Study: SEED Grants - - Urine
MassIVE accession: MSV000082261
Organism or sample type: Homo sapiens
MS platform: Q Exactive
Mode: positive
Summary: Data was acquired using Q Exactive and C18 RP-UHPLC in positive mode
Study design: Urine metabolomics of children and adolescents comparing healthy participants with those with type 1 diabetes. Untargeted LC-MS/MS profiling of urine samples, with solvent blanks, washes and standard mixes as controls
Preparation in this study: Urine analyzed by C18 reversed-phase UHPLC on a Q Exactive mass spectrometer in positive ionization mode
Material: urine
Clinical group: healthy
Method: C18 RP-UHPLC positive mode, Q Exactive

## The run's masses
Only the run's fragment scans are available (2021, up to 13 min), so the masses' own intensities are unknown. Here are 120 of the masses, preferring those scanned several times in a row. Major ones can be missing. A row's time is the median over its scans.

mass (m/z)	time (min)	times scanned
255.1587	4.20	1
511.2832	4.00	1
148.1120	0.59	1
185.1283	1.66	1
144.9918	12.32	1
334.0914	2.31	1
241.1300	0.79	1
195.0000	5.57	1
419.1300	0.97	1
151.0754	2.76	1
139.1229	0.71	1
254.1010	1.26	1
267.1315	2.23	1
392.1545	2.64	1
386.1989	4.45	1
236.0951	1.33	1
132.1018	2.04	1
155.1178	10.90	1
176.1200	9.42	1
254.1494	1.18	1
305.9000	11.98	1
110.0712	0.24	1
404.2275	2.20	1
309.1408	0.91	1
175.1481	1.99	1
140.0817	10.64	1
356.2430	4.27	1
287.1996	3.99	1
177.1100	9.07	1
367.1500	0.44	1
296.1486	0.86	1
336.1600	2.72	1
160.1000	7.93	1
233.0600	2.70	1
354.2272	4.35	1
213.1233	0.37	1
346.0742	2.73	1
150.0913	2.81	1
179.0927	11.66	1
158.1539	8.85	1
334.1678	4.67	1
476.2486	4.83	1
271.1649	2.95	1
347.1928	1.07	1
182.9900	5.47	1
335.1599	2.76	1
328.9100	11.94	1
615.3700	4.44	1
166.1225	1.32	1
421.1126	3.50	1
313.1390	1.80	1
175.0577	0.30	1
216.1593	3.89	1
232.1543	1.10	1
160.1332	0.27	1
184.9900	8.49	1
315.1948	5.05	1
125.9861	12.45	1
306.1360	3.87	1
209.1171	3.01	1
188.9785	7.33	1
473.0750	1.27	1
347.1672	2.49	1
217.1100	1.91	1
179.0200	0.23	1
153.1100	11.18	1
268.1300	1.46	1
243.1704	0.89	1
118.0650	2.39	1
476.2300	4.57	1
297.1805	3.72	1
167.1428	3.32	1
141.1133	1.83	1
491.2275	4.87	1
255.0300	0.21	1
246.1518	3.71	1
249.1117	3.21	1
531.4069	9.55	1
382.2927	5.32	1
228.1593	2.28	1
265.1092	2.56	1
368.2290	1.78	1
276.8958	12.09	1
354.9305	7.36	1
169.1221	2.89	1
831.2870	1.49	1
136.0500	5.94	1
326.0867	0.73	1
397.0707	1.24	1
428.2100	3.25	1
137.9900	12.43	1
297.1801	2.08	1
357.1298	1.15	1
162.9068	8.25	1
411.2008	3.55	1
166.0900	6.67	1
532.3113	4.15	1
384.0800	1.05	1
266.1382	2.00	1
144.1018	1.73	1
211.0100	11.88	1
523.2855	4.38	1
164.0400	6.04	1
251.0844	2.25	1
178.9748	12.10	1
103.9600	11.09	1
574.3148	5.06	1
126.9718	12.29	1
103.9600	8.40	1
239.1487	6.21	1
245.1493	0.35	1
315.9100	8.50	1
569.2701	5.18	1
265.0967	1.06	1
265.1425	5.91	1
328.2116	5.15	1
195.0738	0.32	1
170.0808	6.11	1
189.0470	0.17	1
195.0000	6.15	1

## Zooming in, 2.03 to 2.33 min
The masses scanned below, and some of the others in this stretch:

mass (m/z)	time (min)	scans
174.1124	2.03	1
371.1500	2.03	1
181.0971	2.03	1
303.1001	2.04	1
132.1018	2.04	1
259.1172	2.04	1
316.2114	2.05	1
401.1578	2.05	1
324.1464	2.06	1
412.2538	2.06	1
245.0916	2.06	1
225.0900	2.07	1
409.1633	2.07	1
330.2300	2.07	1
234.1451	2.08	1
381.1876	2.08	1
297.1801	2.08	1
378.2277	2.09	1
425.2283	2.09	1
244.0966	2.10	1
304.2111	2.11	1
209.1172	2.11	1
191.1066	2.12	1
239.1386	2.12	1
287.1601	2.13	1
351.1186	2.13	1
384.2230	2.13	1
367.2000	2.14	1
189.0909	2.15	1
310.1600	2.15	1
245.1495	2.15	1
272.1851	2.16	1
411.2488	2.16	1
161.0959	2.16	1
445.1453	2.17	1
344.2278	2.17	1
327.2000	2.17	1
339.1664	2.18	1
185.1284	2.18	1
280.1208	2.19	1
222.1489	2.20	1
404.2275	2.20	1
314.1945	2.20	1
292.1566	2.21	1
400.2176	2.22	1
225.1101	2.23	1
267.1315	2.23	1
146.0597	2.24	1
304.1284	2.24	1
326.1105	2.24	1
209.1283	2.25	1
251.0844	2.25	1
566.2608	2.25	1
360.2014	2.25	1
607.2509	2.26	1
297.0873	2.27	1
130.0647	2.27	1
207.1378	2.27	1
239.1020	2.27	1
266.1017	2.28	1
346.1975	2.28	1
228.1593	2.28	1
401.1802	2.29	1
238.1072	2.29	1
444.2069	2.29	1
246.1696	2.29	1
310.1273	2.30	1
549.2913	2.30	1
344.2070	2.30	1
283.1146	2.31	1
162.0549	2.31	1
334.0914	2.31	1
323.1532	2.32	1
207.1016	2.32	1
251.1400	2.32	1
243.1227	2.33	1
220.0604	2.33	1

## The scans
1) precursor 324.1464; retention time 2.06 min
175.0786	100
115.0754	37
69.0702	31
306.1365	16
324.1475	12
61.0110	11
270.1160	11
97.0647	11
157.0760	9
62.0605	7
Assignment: Precursor loses H2O to 306.1365, 3 H2O to 270.1160. Small ions: 157.0760 C10H9N2+, 115.0754 C6H11O2+, 97.0647 C6H9O+, 69.0702 C5H9+, 62.0605 C2H8NO+. Ranked ion formulas (unconfirmed): C13H26NO6S+, score 0.24.

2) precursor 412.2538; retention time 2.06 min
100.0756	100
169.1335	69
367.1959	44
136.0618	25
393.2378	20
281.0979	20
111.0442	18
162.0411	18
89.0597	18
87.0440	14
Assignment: Precursor loses C2H7N to 367.1959. Small ions: 169.1335 C9H17N2O+, 162.0411 C6H4N5O+, 136.0618 C5H6N5+, 111.0442 C6H7O2+, 100.0756 C5H10NO+, 89.0597 C4H9O2+, 87.0440 C4H7O2+.

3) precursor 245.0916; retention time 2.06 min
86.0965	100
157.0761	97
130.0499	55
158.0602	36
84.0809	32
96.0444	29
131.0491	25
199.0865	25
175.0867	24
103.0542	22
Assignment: Ion formula C13H13N2O3+; adduct and structure open.
Peak assignments: 96.0444 C5H6NO+ | 103.0542 C8H7+ | 130.0499 C5H8NO3+ | 131.0491 C9H7O+ | 157.0761 C10H9N2+ loss of C3H4O3 | 158.0602 C10H8NO+ loss of C3H5NO2 | 175.0867 C10H11N2O+ loss of C3H2O2 | 199.0865 C12H11N2O+ loss of CH2O2

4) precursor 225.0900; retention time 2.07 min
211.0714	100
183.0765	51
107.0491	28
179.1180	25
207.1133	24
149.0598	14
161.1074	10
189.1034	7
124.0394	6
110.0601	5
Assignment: Small ions: 161.1074 C10H13N2+, 107.0491 C7H7O+.

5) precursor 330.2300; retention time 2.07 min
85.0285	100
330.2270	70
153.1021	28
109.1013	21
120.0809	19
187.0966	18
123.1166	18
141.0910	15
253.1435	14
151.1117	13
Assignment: Small ions: 151.1117 C10H15O+, 123.1166 C9H15+, 120.0809 C8H10N+, 109.1013 C8H13+, 85.0285 C4H5O2+. Ranked ion formulas (unconfirmed): C16H33N3O2P+, score 0.24.

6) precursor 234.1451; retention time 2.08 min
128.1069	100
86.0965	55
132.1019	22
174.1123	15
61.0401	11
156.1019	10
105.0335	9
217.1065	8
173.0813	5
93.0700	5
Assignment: Tentative composition C9H20N3O4+.
Peak assignments: 86.0965 C5H12N+ | 93.0700 C7H9+ | 105.0335 C7H5O+ | 128.1069 C7H14NO+ | 132.1019 C6H14NO2+ | 156.1019 C8H14NO2+ loss of CH6N2O2 | 173.0813 C8H13O4+ loss of CH7N3 | 174.1123 C8H16NO3+ loss of CH4N2O

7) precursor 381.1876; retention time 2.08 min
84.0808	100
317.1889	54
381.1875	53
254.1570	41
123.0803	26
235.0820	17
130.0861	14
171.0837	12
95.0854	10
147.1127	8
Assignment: Ranked ion formulas (unconfirmed): C16H33N2O4S2+, score 0.55. Top candidate: [M+H]+ of C16H32N2O4S2. Assuming C16H33N2O4S2+: fragment formulas: 317.1889 C15H29N2O3S+, 254.1570 C14H24NOS+, 235.0820 C10H19O2S2+, 171.0837 C9H15OS+, 147.1127 C6H15N2O2+, 130.0861 C6H12NO2+, 123.0803 C8H11O+, 95.0854 C7H11+, 84.0808 C5H10N+.

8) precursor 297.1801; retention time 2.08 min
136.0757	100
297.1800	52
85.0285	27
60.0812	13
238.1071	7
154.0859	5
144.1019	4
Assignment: Ranked ion formulas (unconfirmed): C15H25N2O4+, score 0.85. Top candidate: [M+H]+ of C15H24N2O4. Assuming C15H25N2O4+: peaks explained: 238.1071 C12H16NO4+, 154.0859 C8H12NO2+, 144.1019 C7H14NO2+, 136.0757 C8H10NO+, 85.0285 C4H5O2+, 60.0812 C3H10N+.

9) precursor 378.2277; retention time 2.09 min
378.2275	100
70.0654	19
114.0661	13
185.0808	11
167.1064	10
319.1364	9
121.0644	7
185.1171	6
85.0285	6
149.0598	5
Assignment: Small ions: 114.0661 C4H8N3O+, 85.0285 C4H5O2+, 70.0654 C4H8N+.

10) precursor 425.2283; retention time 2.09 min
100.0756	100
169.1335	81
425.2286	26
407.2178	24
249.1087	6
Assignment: Precursor loses H2O to 407.2178. Ranked ion formulas (unconfirmed): C21H33N2O7+, score 0.80. Top candidate: [M+H]+ of C21H32N2O7. Assuming C21H33N2O7+: assigned ions: 407.2178 C21H31N2O6+, 249.1087 C9H17N2O6+, 169.1335 C9H17N2O+, 100.0756 C5H10NO+.

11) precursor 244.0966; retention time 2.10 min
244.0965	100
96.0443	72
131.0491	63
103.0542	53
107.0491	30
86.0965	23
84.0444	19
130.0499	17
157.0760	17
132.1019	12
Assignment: C14H14NO3+; most likely C14H14NO3 as [M]+. No structure assigned.
Peak assignments: 84.0444 C4H6NO+ | 96.0443 C5H6NO+ | 103.0542 C8H7+ | 107.0491 C7H7O+ | 130.0499 C5H8NO3+ | 131.0491 C9H7O+ | 244.0965 C14H14NO3+ (precursor)
Chance of each structure for C14H14NO3 [M]+: 2-(3-hydroxypyridin-1-ium-1-yl)-3-phenylpropanoate, O=C(O)C(Cc1ccccc1)[n+]1cccc(O)c1 (46%) | not listed (54%)

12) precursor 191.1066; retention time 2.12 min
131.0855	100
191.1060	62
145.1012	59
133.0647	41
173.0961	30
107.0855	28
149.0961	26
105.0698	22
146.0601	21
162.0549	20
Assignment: Ion formula C12H15O2+; adduct and structure open. A better scan would help confirm this.
Peak assignments: 105.0698 C8H9+ loss of C4H6O2 | 107.0855 C8H11+ loss of C4H4O2 | 131.0855 C10H11+ loss of C2H4O2 | 133.0647 C9H9O+ loss of C3H6O | 145.1012 C11H13+ loss of CH2O2 | 149.0961 C10H13O+ loss of C2H2O | 173.0961 C12H13O+ loss of H2O | 191.1060 C12H15O2+ (precursor)

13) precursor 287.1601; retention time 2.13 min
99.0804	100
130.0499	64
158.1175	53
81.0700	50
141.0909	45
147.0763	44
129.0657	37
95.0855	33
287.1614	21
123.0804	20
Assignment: C13H23N2O5+; most likely C13H22N2O5 as [M+H]+. No structure assigned.
Peak assignments: 81.0700 C6H9+ | 95.0855 C7H11+ | 99.0804 C6H11O+ | 123.0804 C8H11O+ | 129.0657 C5H9N2O2+ | 130.0499 C5H8NO3+ | 141.0909 C8H13O2+ | 147.0763 C5H11N2O3+ | 158.1175 C8H16NO2+ | 287.1614 C13H23N2O5+ (precursor)

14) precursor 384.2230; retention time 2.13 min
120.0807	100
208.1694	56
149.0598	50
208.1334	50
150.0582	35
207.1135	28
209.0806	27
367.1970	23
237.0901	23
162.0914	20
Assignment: Tentative composition C16H34NO9+. A better scan would help confirm this.
Peak assignments: 149.0598 C9H9O2+ | 162.0914 C10H12NO+ | 208.1334 C12H18NO2+ | 208.1694 C13H22NO+ | 209.0806 C11H13O4+ | 367.1970 C16H31O9+ loss of NH3

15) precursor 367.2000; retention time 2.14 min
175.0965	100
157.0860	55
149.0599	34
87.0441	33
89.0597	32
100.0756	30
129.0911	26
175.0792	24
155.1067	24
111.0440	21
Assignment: Small ions: 157.0860 C8H13O3+, 155.1067 C9H15O2+, 129.0911 C7H13O2+, 111.0440 C6H7O2+, 100.0756 C5H10NO+, 89.0597 C4H9O2+, 87.0441 C4H7O2+. Ranked ion formulas (unconfirmed): C14H31N4O5S+, score 0.09.

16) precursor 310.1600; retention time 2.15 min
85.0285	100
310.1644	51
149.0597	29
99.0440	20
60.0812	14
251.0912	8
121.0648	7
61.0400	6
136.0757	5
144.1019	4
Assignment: Small ions: 121.0648 C8H9O+, 99.0440 C5H7O2+, 85.0285 C4H5O2+, 60.0812 C3H10N+. Ranked ion formulas (unconfirmed): C11H24N3O7+, score 0.25.

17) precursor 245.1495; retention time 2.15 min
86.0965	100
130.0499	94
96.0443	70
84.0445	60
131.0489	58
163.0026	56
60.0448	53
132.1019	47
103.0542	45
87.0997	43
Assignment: [M+H]+ of C11H20N2O4; a weak lead is hexanoylglutamine, CCCCCC(=O)NC(CCC(N)=O)C(=O)O or something close to it.
Peak assignments: 60.0448 C2H6NO+ | 84.0445 C4H6NO+ | 86.0965 C5H12N+ | 96.0443 C5H6NO+ | 103.0542 C8H7+ | 130.0499 C5H8NO3+ | 131.0489 C9H7O+ | 132.1019 C6H14NO2+
Chance of each structure for C11H20N2O4 [M+H]+: hexanoylglutamine, CCCCCC(=O)NC(CCC(N)=O)C(=O)O (42%) | isocaproylglutamine, CC(C)CCC(=O)NC(CCC(N)=O)C(=O)O (18%) | not listed (40%)

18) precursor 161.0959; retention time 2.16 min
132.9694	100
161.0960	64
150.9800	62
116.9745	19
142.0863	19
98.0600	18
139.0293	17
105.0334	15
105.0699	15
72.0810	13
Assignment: Tentative composition C11H13O+. Much of the strong signal is not assigned to this ion.

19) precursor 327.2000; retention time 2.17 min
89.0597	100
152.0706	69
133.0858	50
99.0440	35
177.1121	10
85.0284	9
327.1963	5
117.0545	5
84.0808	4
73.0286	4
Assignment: [M+H]+ of C14H30O8, probably heptaethylene glycol, OCCOCCOCCOCCOCCOCCOCCO.
Peak assignments: 73.0286 C3H5O2+ | 85.0284 C4H5O2+ | 89.0597 C4H9O2+ | 99.0440 C5H7O2+ | 117.0545 C5H9O3+ | 133.0858 C6H13O3+ | 177.1121 C8H17O4+
Chance of each structure for C14H30O8 [M+H]+: heptaethylene glycol, OCCOCCOCCOCCOCCOCCOCCO (78%) | not listed (22%)

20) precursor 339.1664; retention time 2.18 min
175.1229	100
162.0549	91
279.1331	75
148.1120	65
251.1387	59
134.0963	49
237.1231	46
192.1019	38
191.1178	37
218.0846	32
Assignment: Small ions: 148.1120 C10H14N+, 134.0963 C9H12N+. Ranked ion formulas (unconfirmed): C15H23N4O5+, score 0.27.

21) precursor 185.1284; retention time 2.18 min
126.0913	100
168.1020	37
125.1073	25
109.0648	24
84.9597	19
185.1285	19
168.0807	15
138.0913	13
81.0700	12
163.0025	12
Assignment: Ion formula C9H17N2O2+; adduct and structure open.
Peak assignments: 81.0700 C6H9+ | 109.0648 C7H9O+ loss of C2H8N2O | 125.1073 C7H13N2+ loss of C2H4O2 | 126.0913 C7H12NO+ loss of C2H5NO | 138.0913 C8H12NO+ loss of CH5NO | 168.1020 C9H14NO2+ loss of NH3 | 185.1285 C9H17N2O2+ (precursor)

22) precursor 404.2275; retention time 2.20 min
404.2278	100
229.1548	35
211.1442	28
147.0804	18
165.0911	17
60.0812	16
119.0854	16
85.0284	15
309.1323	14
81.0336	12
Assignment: Small ions: 119.0854 C9H11+, 85.0284 C4H5O2+, 81.0336 C5H5O+, 60.0812 C3H10N+.

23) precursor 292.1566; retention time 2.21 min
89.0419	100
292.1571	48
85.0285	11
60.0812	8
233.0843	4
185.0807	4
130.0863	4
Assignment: Tentative composition C13H26NO4S+. A better scan would help confirm this.
Peak assignments: 60.0812 C3H10N+ | 85.0285 C4H5O2+ | 89.0419 C4H9S+ | 130.0863 C6H12NO2+ | 185.0807 C9H13O4+ | 233.0843 C10H17O4S+ loss of C3H9N | 292.1571 C13H26NO4S+ (precursor)

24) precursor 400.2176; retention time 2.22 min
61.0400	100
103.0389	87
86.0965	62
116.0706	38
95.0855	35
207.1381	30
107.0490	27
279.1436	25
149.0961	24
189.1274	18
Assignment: Ion formula C16H34NO10+; adduct and structure open. A better scan would help confirm this.
Peak assignments: 95.0855 C7H11+ | 103.0389 C4H7O3+ | 107.0490 C7H7O+ | 149.0961 C10H13O+ | 189.1274 C13H17O+ | 207.1381 C13H19O2+ | 279.1436 C12H23O7+

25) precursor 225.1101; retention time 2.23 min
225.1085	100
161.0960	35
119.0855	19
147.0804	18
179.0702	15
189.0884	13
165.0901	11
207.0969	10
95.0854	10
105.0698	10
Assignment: C10H18NaO4+; most likely C10H18O4 as [M+Na]+. No structure assigned. This ion alone may not settle the call.
Peak assignments: 95.0854 C7H11+ | 105.0698 C8H9+ | 119.0855 C9H11+ | 147.0804 C10H11O+ | 165.0901 C10H13O2+ | 225.1085 C10H18NaO4+ (precursor)

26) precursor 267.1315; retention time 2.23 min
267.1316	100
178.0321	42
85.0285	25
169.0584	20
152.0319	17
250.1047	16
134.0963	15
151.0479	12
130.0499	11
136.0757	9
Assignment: Appears at about the same time as scan 17, and the two masses fit one molecule, C11H20N2O4, as [M+H]+ there and [M+Na]+ here. The ion is then C11H20N2NaO4+.
Peak assignments: 85.0285 C4H5O2+ | 130.0499 C5H8NO3+ | 134.0963 C9H12N+ | 136.0757 C8H10NO+ | 151.0479 C5H8N2NaO2+ | 152.0319 C5H7NNaO3+ | 169.0584 C5H10N2NaO3+ loss of C6H10O | 250.1047 C11H17NNaO4+ loss of NH3 | 267.1316 C11H20N2NaO4+ (precursor)

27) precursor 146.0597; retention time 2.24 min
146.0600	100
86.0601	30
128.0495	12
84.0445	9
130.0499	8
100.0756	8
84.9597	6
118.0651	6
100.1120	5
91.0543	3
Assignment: Ion formula C9H8NO+; adduct and structure open.

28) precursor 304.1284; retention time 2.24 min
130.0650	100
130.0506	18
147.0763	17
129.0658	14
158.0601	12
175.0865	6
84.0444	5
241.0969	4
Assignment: [M+H]+ of C15H17N3O4, probably indol-3-ylacetylglutamine, NC(=O)CCC(NC(=O)Cc1c[nH]c2ccccc12)C(=O)O.
Peak assignments: 84.0444 C4H6NO+ | 129.0658 C5H9N2O2+ | 130.0506 C5H8NO3+ | 130.0650 C9H8N+ indolylmethyl (quinolinium) | 147.0763 C5H11N2O3+ | 158.0601 C10H8NO+ | 175.0865 C10H11N2O+ | 241.0969 C14H13N2O2+ loss of CH5NO2
Chance of each structure for C15H17N3O4 [M+H]+: indol-3-ylacetylglutamine, NC(=O)CCC(NC(=O)Cc1c[nH]c2ccccc12)C(=O)O (72%) | not listed (28%)

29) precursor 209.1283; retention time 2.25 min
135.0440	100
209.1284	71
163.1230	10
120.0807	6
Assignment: Ion formula C11H17N2O2+; adduct and structure open.
Peak assignments: 120.0807 C8H10N+ loss of C3H7NO2 | 135.0440 C8H7O2+ loss of C3H10N2 | 163.1230 C10H15N2+ loss of CH2O2 | 209.1284 C11H17N2O2+ (precursor)

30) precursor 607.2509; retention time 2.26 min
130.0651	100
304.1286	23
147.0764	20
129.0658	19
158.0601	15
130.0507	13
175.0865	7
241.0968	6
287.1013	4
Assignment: Appears at about the same time as scan 28, and together they fit one molecule, C15H17N3O4, as [M+H]+ there and [2M+H]+ here. The ion is then C30H35N6O8+.
Peak assignments: 129.0658 C5H9N2O2+ | 130.0507 C5H8NO3+ | 130.0651 C9H8N+ | 147.0764 C5H11N2O3+ | 158.0601 C10H8NO+ | 175.0865 C10H11N2O+ | 241.0968 C14H13N2O2+ | 304.1286 C15H18N3O4+

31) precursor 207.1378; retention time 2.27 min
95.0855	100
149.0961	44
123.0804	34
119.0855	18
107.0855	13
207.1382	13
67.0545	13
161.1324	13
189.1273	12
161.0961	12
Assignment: Ion formula C13H19O2+; adduct and structure open.
Peak assignments: 67.0545 C5H7+ | 95.0855 C7H11+ | 107.0855 C8H11+ | 119.0855 C9H11+ loss of C4H8O2 | 123.0804 C8H11O+ loss of C5H8O | 149.0961 C10H13O+ loss of C3H6O | 161.0961 C11H13O+ loss of C2H6O | 161.1324 C12H17+ loss of CH2O2 | 189.1273 C13H17O+ loss of H2O | 207.1382 C13H19O2+ (precursor)

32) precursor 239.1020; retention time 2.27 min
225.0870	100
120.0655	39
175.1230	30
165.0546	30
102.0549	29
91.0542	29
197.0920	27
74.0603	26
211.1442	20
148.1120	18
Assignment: C11H15N2O4+; most likely C11H14N2O4 as [M+H]+. No structure assigned.
Peak assignments: 74.0603 C3H8NO+ | 91.0542 C7H7+ | 102.0549 C4H8NO2+ | 120.0655 C4H10NO3+ | 148.1120 C10H14N+ loss of CHNO4 | 165.0546 C9H9O3+ loss of C2H6N2O | 197.0920 C9H13N2O3+ loss of C2H2O | 225.0870 C10H13N2O4+ loss of CH2

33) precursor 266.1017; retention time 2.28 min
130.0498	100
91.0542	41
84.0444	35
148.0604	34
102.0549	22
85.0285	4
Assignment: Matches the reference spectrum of N-Phenylacetylglutamic acid. Formula C13H15NO5, ion [M+H]+, structure O=C(O)CCC(NC(=O)Cc1ccccc1)C(=O)O.
Peak assignments: 84.0444 C4H6NO+ | 85.0285 C4H5O2+ | 91.0542 C7H7+ benzyl/tropylium | 102.0549 C4H8NO2+ | 130.0498 C5H8NO3+ | 148.0604 C5H10NO4+

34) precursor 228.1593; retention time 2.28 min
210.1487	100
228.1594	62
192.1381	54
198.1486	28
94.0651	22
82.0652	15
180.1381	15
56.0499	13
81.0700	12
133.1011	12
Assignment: Ion formula C12H22NO3+; adduct and structure open.
Peak assignments: 56.0499 C3H6N+ | 81.0700 C6H9+ | 82.0652 C5H8N+ | 94.0651 C6H8N+ | 133.1011 C10H13+ | 180.1381 C11H18NO+ loss of CH4O2 | 192.1381 C12H18NO+ loss of 2 H2O | 198.1486 C11H20NO2+ loss of CH2O | 210.1487 C12H20NO2+ loss of H2O | 228.1594 C12H22NO3+ (precursor)

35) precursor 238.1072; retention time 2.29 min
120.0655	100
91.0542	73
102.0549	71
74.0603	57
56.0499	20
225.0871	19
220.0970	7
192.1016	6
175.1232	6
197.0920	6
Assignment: [M+H]+ of C12H15NO4; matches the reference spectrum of CC(O)C(NC(=O)Cc1ccccc1)C(=O)O.
Peak assignments: 56.0499 C3H6N+ | 74.0603 C3H8NO+ | 91.0542 C7H7+ benzyl/tropylium | 102.0549 C4H8NO2+ | 120.0655 C4H10NO3+ | 192.1016 C11H14NO2+ loss of CH2O2 | 220.0970 C12H14NO3+ loss of H2O

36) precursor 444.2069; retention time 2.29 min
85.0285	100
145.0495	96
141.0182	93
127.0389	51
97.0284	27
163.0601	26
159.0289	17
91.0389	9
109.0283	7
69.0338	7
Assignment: C17H34NO12+; most likely C17H30O12 as [M+NH4]+. No structure assigned.
Peak assignments: 69.0338 C4H5O+ | 85.0285 C4H5O2+ | 91.0389 C3H7O3+ | 97.0284 C5H5O2+ | 109.0283 C6H5O2+ | 127.0389 C6H7O3+ | 141.0182 C6H5O4+ | 145.0495 C6H9O4+ | 159.0289 C6H7O5+ | 163.0601 C6H11O5+

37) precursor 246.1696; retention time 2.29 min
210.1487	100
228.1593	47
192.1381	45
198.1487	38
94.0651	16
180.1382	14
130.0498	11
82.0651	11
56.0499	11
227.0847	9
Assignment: Ion formula C12H24NO4+; adduct and structure open.
Peak assignments: 56.0499 C3H6N+ | 82.0651 C5H8N+ | 94.0651 C6H8N+ | 130.0498 C5H8NO3+ | 180.1382 C11H18NO+ | 192.1381 C12H18NO+ loss of 3 H2O | 198.1487 C11H20NO2+ loss of CH4O2 | 210.1487 C12H20NO2+ loss of 2 H2O | 228.1593 C12H22NO3+ loss of H2O

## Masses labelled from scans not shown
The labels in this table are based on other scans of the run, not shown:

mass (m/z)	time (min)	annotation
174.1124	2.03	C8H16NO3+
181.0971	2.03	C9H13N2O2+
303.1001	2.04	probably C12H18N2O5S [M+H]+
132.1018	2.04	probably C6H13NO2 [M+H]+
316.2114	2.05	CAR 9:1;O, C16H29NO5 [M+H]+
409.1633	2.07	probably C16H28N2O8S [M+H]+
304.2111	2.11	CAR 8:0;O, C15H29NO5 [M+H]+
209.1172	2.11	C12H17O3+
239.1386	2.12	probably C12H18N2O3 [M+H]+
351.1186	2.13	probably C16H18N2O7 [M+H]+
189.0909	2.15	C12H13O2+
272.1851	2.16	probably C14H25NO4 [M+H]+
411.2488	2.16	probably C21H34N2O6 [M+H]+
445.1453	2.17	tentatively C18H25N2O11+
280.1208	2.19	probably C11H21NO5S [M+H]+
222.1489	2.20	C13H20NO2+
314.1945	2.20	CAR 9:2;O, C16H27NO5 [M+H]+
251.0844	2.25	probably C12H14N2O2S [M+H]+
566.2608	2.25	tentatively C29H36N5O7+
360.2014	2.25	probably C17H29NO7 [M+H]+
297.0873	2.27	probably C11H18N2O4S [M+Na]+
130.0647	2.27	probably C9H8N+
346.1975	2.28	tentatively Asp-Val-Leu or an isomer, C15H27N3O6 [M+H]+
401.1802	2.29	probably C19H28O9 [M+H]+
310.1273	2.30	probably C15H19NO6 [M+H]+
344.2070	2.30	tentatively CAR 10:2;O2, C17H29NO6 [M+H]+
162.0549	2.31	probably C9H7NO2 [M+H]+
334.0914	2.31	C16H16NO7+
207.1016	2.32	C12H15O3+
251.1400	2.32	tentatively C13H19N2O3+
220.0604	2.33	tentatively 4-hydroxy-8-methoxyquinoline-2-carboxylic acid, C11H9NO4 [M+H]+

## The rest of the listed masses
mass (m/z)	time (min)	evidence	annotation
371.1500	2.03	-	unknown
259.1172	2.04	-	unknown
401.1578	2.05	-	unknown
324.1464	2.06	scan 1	unknown
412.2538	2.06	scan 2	unknown
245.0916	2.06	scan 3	C13H13N2O3+
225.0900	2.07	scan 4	unknown
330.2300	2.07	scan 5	unknown
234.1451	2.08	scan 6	tentatively C9H20N3O4+
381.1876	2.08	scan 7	unknown
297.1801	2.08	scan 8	unknown
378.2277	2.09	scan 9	unknown
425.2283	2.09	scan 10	unknown
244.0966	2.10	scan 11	probably C14H14NO3 [M]+
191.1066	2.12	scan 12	probably C12H15O2+
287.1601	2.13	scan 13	probably C13H22N2O5 [M+H]+
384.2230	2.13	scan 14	tentatively C16H34NO9+, in a PEG-type series, so probably a contaminant
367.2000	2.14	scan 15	unknown
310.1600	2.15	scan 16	unknown
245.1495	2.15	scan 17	tentatively hexanoylglutamine or an isomer, C11H20N2O4 [M+H]+
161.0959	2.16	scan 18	tentatively C11H13O+ (the spectrum may be mixed)
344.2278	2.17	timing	probably [M+NH4]+ of the molecule that gives 327.2000 (likely heptaethylene glycol), usually a lab contaminant
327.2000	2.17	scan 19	likely heptaethylene glycol, C14H30O8 [M+H]+, usually a lab contaminant
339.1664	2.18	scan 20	unknown
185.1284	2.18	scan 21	C9H17N2O2+
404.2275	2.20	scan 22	unknown
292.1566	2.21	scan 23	tentatively C13H26NO4S+
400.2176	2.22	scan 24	probably C16H34NO10+
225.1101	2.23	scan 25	probably C10H18O4 [M+Na]+
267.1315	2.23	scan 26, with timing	probably [M+Na]+ of the molecule that gives 245.1495 (tentatively hexanoylglutamine or an isomer)
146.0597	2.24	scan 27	probably C9H8NO+
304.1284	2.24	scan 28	likely indol-3-ylacetylglutamine, C15H17N3O4 [M+H]+
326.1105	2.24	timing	probably [M+Na]+ of the molecule that gives 304.1284 (likely indol-3-ylacetylglutamine)
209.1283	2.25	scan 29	C11H17N2O2+
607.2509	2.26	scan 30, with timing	probably [2M+H]+ of the molecule that gives 304.1284 (likely indol-3-ylacetylglutamine)
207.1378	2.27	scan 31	C13H19O2+
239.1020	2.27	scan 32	probably C11H14N2O4 [M+H]+
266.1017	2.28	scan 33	putatively N-Phenylacetylglutamic acid, C13H15NO5 [M+H]+
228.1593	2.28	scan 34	C12H22NO3+
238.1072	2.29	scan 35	putatively CC(O)C(NC(=O)Cc1ccccc1)C(=O)O, C12H15NO4 [M+H]+
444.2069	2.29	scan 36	probably C17H30O12 [M+NH4]+
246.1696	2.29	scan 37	C12H24NO4+
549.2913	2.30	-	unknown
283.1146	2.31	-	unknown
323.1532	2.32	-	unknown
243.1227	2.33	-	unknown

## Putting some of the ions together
- At 2.15 min, 2 masses probably come from one molecule, tentatively hexanoylglutamine or an isomer (C11H20N2O4): 245.1495 [M+H]+ and 267.1315 [M+Na]+.
- At 2.17 min, 2 masses probably come from one molecule, likely heptaethylene glycol (C14H30O8), usually a lab contaminant: 327.2000 [M+H]+ and 344.2278 [M+NH4]+.
- At 2.24 min, 3 masses probably come from one molecule, likely indol-3-ylacetylglutamine (C15H17N3O4): 304.1284 [M+H]+, 326.1105 [M+Na]+ and 607.2509 [2M+H]+.